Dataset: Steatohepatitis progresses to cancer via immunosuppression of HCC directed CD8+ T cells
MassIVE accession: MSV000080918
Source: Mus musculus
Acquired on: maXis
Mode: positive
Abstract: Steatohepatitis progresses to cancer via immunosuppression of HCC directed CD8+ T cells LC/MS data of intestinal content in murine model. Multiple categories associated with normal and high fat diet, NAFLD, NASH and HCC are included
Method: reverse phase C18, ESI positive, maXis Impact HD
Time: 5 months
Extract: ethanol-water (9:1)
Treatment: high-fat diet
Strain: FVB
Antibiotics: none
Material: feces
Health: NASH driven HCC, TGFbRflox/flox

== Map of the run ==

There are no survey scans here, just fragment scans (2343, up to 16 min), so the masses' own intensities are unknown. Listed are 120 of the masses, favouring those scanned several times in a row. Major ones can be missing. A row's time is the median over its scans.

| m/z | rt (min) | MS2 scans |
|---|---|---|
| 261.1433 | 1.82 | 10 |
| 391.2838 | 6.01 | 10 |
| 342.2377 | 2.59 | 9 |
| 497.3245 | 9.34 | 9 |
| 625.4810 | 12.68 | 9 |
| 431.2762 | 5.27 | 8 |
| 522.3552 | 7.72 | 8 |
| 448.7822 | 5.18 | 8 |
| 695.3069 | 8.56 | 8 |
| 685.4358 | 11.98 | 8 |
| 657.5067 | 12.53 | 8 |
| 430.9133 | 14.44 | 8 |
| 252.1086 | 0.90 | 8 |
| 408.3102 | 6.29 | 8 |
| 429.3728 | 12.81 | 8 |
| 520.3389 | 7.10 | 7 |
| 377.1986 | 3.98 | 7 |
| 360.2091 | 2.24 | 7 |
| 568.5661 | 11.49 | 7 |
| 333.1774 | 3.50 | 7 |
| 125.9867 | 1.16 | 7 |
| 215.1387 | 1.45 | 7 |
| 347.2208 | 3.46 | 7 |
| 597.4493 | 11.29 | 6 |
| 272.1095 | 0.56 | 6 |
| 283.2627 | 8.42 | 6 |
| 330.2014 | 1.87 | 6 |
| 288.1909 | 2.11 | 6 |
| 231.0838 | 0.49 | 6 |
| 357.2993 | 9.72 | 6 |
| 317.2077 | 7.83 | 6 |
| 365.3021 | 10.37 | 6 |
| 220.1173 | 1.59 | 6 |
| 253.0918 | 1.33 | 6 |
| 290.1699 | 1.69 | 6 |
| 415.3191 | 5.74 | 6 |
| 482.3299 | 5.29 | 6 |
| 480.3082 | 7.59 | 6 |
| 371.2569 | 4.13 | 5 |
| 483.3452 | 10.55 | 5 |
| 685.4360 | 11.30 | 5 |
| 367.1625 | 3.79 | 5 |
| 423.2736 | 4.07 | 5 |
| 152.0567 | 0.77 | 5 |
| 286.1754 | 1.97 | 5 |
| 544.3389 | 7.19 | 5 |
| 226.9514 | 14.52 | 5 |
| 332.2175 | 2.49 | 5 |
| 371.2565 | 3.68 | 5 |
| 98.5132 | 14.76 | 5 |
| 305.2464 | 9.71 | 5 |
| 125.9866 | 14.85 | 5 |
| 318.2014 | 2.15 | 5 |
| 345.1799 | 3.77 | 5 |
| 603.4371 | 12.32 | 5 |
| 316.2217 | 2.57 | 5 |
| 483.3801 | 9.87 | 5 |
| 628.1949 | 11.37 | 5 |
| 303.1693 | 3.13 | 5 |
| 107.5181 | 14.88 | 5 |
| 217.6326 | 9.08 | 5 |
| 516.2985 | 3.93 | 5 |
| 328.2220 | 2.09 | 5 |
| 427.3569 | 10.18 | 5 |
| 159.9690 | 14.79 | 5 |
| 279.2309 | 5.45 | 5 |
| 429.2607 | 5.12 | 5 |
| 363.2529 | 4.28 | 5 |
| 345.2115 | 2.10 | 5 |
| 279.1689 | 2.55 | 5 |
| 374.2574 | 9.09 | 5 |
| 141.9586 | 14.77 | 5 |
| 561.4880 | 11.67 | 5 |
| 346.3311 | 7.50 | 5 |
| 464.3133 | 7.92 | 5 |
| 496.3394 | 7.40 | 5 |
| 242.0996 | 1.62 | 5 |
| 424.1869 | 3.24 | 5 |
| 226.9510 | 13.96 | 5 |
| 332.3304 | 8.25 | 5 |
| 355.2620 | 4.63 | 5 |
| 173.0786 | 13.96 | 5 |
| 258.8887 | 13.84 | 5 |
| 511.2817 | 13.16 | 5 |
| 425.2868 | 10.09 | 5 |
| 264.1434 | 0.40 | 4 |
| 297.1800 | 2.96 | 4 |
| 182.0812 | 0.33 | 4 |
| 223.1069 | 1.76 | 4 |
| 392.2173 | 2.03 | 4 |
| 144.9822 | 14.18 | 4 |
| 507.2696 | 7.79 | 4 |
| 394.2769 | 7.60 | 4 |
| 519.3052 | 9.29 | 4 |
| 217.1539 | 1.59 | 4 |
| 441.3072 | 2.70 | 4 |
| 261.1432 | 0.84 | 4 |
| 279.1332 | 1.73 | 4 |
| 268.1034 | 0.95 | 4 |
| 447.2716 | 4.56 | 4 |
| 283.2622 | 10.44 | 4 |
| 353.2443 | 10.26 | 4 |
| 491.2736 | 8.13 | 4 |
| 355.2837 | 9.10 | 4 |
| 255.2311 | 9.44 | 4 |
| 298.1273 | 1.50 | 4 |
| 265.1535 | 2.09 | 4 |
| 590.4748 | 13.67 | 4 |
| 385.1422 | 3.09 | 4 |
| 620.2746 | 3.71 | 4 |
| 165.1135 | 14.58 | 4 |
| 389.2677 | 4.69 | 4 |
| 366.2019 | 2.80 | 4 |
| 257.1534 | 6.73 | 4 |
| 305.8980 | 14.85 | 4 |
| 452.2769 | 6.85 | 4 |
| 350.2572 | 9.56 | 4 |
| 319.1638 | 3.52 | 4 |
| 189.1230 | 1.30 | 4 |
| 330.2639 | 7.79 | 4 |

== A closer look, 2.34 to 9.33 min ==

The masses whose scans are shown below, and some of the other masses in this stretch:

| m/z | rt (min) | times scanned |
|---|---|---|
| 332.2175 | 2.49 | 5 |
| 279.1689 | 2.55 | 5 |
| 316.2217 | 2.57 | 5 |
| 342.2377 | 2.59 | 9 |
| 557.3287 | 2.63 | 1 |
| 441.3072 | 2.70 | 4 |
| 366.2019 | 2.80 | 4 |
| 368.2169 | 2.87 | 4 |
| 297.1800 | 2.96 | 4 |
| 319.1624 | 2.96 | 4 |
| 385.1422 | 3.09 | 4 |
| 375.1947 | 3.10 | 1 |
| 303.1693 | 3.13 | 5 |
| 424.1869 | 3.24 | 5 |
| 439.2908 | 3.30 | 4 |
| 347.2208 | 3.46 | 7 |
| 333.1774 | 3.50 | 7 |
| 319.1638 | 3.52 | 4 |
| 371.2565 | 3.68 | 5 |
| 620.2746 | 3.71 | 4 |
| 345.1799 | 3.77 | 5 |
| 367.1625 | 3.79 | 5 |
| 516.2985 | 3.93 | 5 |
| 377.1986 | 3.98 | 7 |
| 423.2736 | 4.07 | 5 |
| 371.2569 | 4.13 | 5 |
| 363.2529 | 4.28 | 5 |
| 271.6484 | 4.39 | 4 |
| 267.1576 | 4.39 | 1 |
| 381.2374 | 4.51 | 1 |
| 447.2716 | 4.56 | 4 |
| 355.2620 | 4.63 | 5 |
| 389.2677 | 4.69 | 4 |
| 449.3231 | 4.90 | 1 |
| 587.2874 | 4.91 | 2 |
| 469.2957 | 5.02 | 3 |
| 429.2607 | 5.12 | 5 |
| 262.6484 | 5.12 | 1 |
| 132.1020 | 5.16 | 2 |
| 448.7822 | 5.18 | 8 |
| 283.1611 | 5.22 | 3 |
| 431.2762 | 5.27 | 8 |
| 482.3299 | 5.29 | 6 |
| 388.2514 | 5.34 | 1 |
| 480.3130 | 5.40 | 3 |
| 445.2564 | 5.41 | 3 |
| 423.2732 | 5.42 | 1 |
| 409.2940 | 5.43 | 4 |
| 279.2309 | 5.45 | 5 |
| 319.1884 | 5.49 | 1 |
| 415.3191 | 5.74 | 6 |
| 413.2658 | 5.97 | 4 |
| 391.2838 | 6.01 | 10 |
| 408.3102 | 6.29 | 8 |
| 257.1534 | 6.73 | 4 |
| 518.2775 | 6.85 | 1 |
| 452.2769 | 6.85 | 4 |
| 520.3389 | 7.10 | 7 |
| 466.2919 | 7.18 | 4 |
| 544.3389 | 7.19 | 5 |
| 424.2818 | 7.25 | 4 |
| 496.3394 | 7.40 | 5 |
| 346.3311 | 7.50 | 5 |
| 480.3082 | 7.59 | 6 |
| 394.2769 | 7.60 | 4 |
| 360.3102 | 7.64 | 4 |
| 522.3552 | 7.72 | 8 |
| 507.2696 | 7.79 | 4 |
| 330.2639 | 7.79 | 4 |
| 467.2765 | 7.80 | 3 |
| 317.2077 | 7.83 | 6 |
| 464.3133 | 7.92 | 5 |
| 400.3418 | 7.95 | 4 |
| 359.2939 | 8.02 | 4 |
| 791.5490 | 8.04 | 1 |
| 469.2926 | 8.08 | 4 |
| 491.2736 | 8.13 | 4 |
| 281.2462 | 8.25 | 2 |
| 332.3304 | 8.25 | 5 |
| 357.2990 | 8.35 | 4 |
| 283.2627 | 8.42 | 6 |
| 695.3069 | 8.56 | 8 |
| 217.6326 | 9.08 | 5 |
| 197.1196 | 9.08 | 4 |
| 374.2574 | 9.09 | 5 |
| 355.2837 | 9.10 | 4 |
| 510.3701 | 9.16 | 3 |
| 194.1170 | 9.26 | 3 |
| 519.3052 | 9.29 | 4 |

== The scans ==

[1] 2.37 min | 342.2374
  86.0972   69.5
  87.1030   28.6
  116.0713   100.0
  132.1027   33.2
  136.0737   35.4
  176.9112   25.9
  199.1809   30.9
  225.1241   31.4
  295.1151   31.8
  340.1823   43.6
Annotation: Best ion formula, uncertain: C17H32N3O4+. A better scan would help confirm this.

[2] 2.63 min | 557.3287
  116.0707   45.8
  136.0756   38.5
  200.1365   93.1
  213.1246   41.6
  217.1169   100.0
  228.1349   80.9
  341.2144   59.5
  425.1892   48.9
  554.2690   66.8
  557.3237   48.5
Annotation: Low-mass fragments fit 116.0707 C5H10NO2+.

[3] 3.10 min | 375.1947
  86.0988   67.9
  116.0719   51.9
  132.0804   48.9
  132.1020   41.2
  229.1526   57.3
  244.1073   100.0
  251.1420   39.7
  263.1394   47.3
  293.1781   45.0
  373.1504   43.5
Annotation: Low-mass fragments fit 132.0804 C9H10N+.

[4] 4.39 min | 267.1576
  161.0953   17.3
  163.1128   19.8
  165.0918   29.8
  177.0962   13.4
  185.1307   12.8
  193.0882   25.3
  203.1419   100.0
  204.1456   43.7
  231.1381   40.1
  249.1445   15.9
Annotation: Ion formula C15H23O4+; adduct and structure open.
Peak formulas, by exact mass:
231.1381: C15H19O2+ (loss of 2 H2O)
203.1419: C14H19O+ (loss of CH2O2 + H2O)
165.0918: C10H13O2+ (loss of C5H10O2)
163.1128: C11H15O+ (loss of C4H8O3)
161.0953: C11H13O+ (loss of C4H10O3)

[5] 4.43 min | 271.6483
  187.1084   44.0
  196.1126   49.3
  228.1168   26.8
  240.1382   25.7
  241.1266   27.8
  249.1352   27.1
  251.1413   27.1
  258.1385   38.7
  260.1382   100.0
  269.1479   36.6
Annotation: Not annotated.

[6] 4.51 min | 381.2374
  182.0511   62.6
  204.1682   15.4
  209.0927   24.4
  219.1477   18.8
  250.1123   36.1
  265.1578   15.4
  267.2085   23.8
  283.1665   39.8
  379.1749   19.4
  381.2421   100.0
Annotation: Best ion formula, uncertain: C23H34NaO3+. Another ion of the same compound would help confirm this. Some main peaks are unassigned, so the spectrum may be mixed.

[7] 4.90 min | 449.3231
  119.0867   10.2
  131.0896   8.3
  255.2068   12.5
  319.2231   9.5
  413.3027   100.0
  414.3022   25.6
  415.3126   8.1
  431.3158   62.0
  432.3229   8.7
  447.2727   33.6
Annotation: Best ion formula, uncertain: C27H45O5+.
Peak formulas, by exact mass:
431.3158: C27H43O4+ (loss of H2O)
413.3027: C27H41O3+ (loss of 2 H2O)

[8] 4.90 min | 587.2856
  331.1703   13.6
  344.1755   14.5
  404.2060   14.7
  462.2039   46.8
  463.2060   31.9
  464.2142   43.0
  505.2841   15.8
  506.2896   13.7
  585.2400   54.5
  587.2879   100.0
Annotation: Best ion formula, uncertain: C33H39N4O6+. Likely class: Tetrapyrroles and derivatives.
Peak formulas, by exact mass:
587.2879: C33H39N4O6+ (precursor)
505.2841: C29H37N4O4+ (loss of C4H2O2)
404.2060: C22H30NO6+ (loss of C11H9N3)
344.1755: C22H22N3O+
331.1703: C23H23O2+
Possible structures for C33H38N4O6 [M+H]+ (probability):
C=CC1=C(C)C(Cc2[nH]c(C=c3[nH]c(=CC4=NC(=O)C(C)C4=CC)c(C)c3CCC(=O)O)c(CCC(=O)O)c2C)NC1=O (0.19)
Phycourobilin, C=CC1=C(C)C(CC2=NC(=Cc3[nH]c(CC4NC(=O)C(C)=C4C=C)c(C)c3CCC(=O)O)C(CCC(=O)O)=C2C)NC1=O (0.05)
not listed (0.76)

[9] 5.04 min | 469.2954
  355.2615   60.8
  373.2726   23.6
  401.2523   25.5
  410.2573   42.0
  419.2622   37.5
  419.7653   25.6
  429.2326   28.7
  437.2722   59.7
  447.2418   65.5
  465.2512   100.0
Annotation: Best ion formula, uncertain: C27H42NaO5+. Another ion of the same compound would help confirm this. Some main peaks are unassigned, so the spectrum may be mixed.

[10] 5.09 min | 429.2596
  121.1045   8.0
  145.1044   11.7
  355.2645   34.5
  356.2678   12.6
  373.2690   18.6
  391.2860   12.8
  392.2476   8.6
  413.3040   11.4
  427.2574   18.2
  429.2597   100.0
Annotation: Best ion formula, uncertain: C24H38NaO5+.

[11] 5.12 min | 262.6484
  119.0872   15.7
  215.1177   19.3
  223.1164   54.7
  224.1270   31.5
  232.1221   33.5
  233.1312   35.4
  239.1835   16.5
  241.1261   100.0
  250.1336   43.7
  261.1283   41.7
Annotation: Unknown.

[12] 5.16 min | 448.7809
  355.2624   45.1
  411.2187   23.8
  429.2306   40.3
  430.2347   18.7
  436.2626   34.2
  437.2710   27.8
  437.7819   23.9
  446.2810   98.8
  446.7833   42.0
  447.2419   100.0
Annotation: Not annotated.

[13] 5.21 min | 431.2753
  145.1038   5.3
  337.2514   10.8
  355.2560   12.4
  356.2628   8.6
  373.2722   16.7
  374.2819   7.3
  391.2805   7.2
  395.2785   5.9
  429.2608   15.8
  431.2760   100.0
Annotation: Ion formula C24H40NaO5+; adduct and structure open.

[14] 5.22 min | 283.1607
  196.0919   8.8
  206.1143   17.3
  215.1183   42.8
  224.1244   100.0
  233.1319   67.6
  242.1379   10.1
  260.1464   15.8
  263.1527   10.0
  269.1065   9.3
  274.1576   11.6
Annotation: Best ion formula, uncertain: C12H24N2NaO4+. A better scan would help confirm this. Some main peaks are unassigned, so the spectrum may be mixed.

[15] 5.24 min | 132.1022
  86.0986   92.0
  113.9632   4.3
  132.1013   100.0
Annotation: Best ion formula, uncertain: C6H14NO2+. A better scan would help confirm this.

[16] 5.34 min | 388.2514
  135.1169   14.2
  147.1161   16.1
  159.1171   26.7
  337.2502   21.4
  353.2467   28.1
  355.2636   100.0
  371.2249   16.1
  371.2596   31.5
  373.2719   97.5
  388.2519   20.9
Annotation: Mass differences fit NH3 to 371.2249. Low-mass fragments fit 159.1171 C12H15+, 135.1169 C10H15+.

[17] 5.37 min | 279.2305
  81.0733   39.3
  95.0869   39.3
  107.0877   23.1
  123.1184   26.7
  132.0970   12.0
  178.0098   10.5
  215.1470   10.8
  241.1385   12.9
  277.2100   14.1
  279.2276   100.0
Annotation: No confident match or formula.

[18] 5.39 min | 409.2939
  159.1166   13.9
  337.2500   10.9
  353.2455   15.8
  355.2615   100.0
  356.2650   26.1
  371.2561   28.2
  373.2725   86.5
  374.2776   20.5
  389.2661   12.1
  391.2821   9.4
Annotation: [M+H]+ of C24H40O5. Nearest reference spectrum Muricholic acid, CC(CCC(=O)O)C1CCC2C3C(O)C(O)C4CC(O)CCC4(C)C3CCC12C; the fit is partial, so an isomer is as likely. The isomer cholic acid (CC(CCC(=O)O)C1CCC2C3C(O)CC4CC(O)CCC4(C)C3CC(O)C12C) fits about as well.
Peak formulas, by exact mass:
391.2821: C24H39O4+ (loss of H2O)
373.2725: C24H37O3+ (loss of 2 H2O)
355.2615: C24H35O2+ (loss of 3 H2O)
337.2500: C24H33O+
159.1166: C12H15+

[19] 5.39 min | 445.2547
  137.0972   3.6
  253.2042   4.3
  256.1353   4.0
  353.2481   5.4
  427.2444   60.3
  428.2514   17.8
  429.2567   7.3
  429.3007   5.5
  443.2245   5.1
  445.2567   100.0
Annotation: Best ion formula, uncertain: C24H38NaO6+.
Peak formulas, by exact mass:
445.2567: C24H38NaO6+ (precursor)
428.2514: C24H37NaO5+•
427.2444: C24H36NaO5+ (loss of H2O)
353.2481: C24H33O2+

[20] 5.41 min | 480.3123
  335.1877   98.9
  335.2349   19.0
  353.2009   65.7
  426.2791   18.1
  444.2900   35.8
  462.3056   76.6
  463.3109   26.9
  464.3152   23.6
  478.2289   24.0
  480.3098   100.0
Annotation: Mass differences fit 2 H2O to 444.2900, 3 H2O to 426.2791.

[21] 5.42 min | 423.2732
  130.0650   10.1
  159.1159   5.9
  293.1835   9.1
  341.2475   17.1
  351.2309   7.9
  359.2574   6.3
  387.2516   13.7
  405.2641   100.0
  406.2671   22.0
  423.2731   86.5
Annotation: Ion C24H39O6+, likely [M+H]+ of C24H38O6; structure open.
Peak formulas, by exact mass:
423.2731: C24H39O6+ (precursor)
405.2641: C24H37O5+ (loss of H2O)
387.2516: C24H35O4+ (loss of 2 H2O)
359.2574: C23H35O3+ (loss of CH2O2 + H2O)
351.2309: C24H31O2+
341.2475: C23H33O2+
159.1159: C12H15+

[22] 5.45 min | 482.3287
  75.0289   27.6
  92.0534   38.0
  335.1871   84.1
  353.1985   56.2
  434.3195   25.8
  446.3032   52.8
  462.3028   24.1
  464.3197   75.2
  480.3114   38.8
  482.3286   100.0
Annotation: Ion formula C27H48NO4S+; adduct and structure open. A better scan would help confirm this.

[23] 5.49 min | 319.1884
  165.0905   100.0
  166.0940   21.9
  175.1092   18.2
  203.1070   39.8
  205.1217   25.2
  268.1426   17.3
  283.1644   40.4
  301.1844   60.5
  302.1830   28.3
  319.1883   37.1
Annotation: Best ion formula, uncertain: C19H27O4+.

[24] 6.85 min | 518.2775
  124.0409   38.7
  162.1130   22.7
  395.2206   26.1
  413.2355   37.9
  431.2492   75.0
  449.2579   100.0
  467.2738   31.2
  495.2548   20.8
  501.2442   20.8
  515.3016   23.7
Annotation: Low-mass fragments fit 162.1130 C7H16NO3+.

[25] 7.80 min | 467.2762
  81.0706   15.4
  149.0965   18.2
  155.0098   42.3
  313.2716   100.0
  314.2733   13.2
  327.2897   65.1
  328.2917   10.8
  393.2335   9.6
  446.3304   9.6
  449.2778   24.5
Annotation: Ion formula C22H44O8P+; adduct and structure open. Likely class: Glycerophospholipids.
Peak formulas, by exact mass:
327.2897: C20H39O3+ (loss of C2H5O5P)
313.2716: C19H37O3+ (loss of C3H7O5P)
155.0098: C3H8O5P+
149.0965: C10H13O+
81.0706: C6H9+

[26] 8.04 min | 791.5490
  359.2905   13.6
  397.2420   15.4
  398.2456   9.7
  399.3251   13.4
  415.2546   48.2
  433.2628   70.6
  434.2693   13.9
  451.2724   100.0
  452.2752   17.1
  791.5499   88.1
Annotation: Best ion formula, uncertain: C44H81NaO8P+. Another ion of the same compound would help confirm this.
Peak formulas, by exact mass:
791.5499: C44H81NaO8P+ (precursor)
359.2905: C22H40NaO2+

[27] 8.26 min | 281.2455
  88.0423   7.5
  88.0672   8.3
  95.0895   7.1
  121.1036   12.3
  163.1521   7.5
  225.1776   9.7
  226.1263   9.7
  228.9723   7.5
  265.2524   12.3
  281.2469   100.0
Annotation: Best ion formula, uncertain: C18H33O2+. A better scan would help confirm this.

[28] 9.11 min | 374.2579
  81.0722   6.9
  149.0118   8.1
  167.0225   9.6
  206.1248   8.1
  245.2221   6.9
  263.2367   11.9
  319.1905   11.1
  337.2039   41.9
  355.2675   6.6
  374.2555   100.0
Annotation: No annotation.

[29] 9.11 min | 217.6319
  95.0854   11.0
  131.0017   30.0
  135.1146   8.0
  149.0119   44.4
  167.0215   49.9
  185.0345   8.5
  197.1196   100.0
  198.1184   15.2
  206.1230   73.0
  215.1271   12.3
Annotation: Unassigned.

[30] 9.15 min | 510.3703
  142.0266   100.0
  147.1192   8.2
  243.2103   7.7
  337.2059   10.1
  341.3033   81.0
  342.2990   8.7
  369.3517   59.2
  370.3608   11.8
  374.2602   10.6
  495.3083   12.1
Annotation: [M+H]+ of C29H52NO4P; a weak lead is CC(C)CCCC(C)C1CCC2C3CC=C4CC(OP(=O)(O)OCCN)CCC4(C)C3CCC12C or something close to it.
Peak formulas, by exact mass:
369.3517: C27H45+ (loss of C2H8NO4P)
243.2103: C18H27+
142.0266: C2H9NO4P+
Possible structures for C29H52NO4P [M+H]+ (probability):
CC(C)CCCC(C)C1CCC2C3CC=C4CC(OP(=O)(O)OCCN)CCC4(C)C3CCC12C (0.15)
not listed (0.85)

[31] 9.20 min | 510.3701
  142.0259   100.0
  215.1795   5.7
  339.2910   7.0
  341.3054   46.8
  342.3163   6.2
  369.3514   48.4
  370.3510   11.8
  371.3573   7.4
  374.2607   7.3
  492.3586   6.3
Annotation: [M+H]+ of C29H52NO4P; a weak lead is CC(C)CCCC(C)C1CCC2C3CC=C4CC(OP(=O)(O)OCCN)CCC4(C)C3CCC12C or something close to it.
Peak formulas, by exact mass:
492.3586: C29H51NO3P+ (loss of H2O)
369.3514: C27H45+ (loss of C2H8NO4P)
342.3163: C24H40N+ (loss of C5H13O4P)
215.1795: C16H23+
142.0259: C2H9NO4P+
Possible structures for C29H52NO4P [M+H]+ (probability):
CC(C)CCCC(C)C1CCC2C3CC=C4CC(OP(=O)(O)OCCN)CCC4(C)C3CCC12C (0.15)
not listed (0.85)

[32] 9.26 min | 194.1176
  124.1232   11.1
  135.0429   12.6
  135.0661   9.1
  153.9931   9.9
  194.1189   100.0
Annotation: Ion formula C11H16NO2+; adduct and structure open. A better scan would help confirm this.

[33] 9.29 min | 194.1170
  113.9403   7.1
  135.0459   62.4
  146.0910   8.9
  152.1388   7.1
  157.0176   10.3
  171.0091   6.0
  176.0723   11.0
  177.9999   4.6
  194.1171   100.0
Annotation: Best ion formula, uncertain: C11H16NO2+.

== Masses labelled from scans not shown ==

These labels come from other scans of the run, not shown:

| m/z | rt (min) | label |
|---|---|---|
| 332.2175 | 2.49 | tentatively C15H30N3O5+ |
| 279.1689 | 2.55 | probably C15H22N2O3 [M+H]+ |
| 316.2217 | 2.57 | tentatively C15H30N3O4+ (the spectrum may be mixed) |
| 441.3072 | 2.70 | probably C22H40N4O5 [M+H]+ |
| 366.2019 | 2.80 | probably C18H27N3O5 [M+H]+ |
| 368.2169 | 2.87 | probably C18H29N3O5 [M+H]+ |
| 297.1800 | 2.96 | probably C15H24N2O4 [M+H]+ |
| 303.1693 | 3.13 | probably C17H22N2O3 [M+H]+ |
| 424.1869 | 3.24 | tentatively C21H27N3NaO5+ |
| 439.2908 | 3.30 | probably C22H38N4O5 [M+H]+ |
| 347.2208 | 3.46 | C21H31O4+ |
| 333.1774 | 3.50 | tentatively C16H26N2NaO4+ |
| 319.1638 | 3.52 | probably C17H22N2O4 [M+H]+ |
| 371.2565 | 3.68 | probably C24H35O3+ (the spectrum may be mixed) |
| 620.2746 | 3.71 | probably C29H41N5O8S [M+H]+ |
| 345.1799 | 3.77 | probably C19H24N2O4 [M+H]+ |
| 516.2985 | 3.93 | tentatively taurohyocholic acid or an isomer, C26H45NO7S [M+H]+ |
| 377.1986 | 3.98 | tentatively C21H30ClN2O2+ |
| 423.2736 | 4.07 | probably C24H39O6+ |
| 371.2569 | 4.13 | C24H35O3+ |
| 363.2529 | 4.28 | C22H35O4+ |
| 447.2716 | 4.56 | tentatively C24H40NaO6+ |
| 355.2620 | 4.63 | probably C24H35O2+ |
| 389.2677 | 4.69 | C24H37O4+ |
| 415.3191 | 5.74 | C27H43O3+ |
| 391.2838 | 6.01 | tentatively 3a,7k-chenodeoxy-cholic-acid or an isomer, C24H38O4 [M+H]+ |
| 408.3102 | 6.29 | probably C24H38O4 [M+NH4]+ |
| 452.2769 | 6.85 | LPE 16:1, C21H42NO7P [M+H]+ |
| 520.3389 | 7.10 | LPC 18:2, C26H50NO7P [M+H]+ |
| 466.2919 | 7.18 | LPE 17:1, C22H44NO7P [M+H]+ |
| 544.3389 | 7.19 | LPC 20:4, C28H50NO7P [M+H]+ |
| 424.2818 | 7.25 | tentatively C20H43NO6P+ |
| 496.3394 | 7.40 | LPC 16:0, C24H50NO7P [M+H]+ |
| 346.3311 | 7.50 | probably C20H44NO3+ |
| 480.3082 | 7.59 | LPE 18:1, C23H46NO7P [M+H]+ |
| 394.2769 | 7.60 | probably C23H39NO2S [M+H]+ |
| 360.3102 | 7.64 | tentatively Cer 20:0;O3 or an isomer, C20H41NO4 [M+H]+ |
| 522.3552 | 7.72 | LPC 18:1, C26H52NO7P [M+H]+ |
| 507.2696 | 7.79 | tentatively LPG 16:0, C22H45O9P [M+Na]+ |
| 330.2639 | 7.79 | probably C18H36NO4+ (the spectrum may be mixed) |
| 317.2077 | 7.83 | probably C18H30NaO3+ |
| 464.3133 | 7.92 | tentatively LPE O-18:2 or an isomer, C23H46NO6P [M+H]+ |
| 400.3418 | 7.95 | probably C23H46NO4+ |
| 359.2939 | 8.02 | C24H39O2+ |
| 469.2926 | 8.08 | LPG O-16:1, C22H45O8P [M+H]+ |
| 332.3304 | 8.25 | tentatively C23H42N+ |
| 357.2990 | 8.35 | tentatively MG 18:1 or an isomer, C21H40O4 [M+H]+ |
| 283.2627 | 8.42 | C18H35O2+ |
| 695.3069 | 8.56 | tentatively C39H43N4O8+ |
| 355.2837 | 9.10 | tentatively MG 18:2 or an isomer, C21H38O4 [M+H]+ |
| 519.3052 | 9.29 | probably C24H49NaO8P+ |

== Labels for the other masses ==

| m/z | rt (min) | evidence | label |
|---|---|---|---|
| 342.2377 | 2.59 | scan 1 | tentatively C17H32N3O4+ |
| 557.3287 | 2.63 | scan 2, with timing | probably [2M+H]+ of the molecule that gives 279.1689 (C15H22N2O3) |
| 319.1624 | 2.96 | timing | probably [M+Na]+ of the molecule that gives 297.1800 (C15H24N2O4) |
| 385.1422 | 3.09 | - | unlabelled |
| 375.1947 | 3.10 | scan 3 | unlabelled |
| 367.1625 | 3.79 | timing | probably [M+Na]+ of the molecule that gives 345.1799 (C19H24N2O4) |
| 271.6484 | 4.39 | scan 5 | unlabelled |
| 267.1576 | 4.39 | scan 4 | C15H23O4+ |
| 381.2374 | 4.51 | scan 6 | tentatively C23H34NaO3+ (the spectrum may be mixed) |
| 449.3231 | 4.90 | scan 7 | tentatively C27H45O5+ |
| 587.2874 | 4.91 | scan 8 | tentatively C33H39N4O6+ |
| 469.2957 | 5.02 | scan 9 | tentatively C27H42NaO5+ (the spectrum may be mixed) |
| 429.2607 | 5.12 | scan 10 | tentatively C24H38NaO5+ |
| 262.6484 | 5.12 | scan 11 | unlabelled |
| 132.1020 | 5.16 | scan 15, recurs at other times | tentatively C6H14NO2+ (perhaps background, or a peak's tail) |
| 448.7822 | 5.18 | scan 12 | unlabelled |
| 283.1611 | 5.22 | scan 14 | tentatively C12H24N2NaO4+ (the spectrum may be mixed) |
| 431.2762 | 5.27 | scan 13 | probably C24H40NaO5+ |
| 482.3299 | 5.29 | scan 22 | probably C27H48NO4S+ |
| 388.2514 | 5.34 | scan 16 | unlabelled |
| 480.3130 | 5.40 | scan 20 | unlabelled |
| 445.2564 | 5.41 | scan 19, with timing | probably [M+Na]+ of the molecule that gives 423.2732 (C24H38O6) |
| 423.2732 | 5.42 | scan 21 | probably C24H38O6 [M+H]+ |
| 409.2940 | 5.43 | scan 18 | tentatively Muricholic acid or an isomer, C24H40O5 [M+H]+ |
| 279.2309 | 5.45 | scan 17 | unlabelled |
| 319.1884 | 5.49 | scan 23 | tentatively C19H27O4+ |
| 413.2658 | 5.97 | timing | probably [M+Na]+ of the molecule that gives 391.2838 (tentatively 3a,7k-chenodeoxy-cholic-acid or an isomer) |
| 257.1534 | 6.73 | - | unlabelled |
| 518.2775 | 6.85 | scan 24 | unlabelled |
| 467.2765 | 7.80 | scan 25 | C22H44O8P+ |
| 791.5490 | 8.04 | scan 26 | tentatively C44H81NaO8P+ |
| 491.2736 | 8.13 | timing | probably [M+Na]+ of the molecule that gives 469.2926 (LPG O-16:1) |
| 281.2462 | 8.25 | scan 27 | tentatively C18H33O2+ |
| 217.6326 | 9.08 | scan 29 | unlabelled |
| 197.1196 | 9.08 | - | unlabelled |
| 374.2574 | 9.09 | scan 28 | unlabelled |
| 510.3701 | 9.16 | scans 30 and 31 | tentatively CC(C)CCCC(C)C1CCC2C3CC=C4CC(OP(=O)(O)OCCN)CCC4(C)C3CCC12C or an isomer, C29H52NO4P [M+H]+ |
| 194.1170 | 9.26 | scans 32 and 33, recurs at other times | probably C11H16NO2+ (perhaps background, or a peak's tail) |

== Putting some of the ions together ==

- At 2.55 min, 2 masses probably come from one molecule, C15H22N2O3: 279.1689 [M+H]+ and 557.3287 [2M+H]+.
- At 2.96 min, 2 masses probably come from one molecule, C15H24N2O4: 297.1800 [M+H]+ and 319.1624 [M+Na]+.
- At 3.77 min, 2 masses probably come from one molecule, C19H24N2O4: 345.1799 [M+H]+ and 367.1625 [M+Na]+.
- At 5.42 min, 2 masses probably come from one molecule, C24H38O6: 423.2732 [M+H]+ and 445.2564 [M+Na]+.
- At 6.01 min, 2 masses probably come from one molecule, tentatively 3a,7k-chenodeoxy-cholic-acid or an isomer (C24H38O4): 391.2838 [M+H]+ and 413.2658 [M+Na]+.
- At 8.08 min, 2 masses probably come from one molecule, LPG O-16:1 (C22H45O8P): 469.2926 [M+H]+ and 491.2736 [M+Na]+.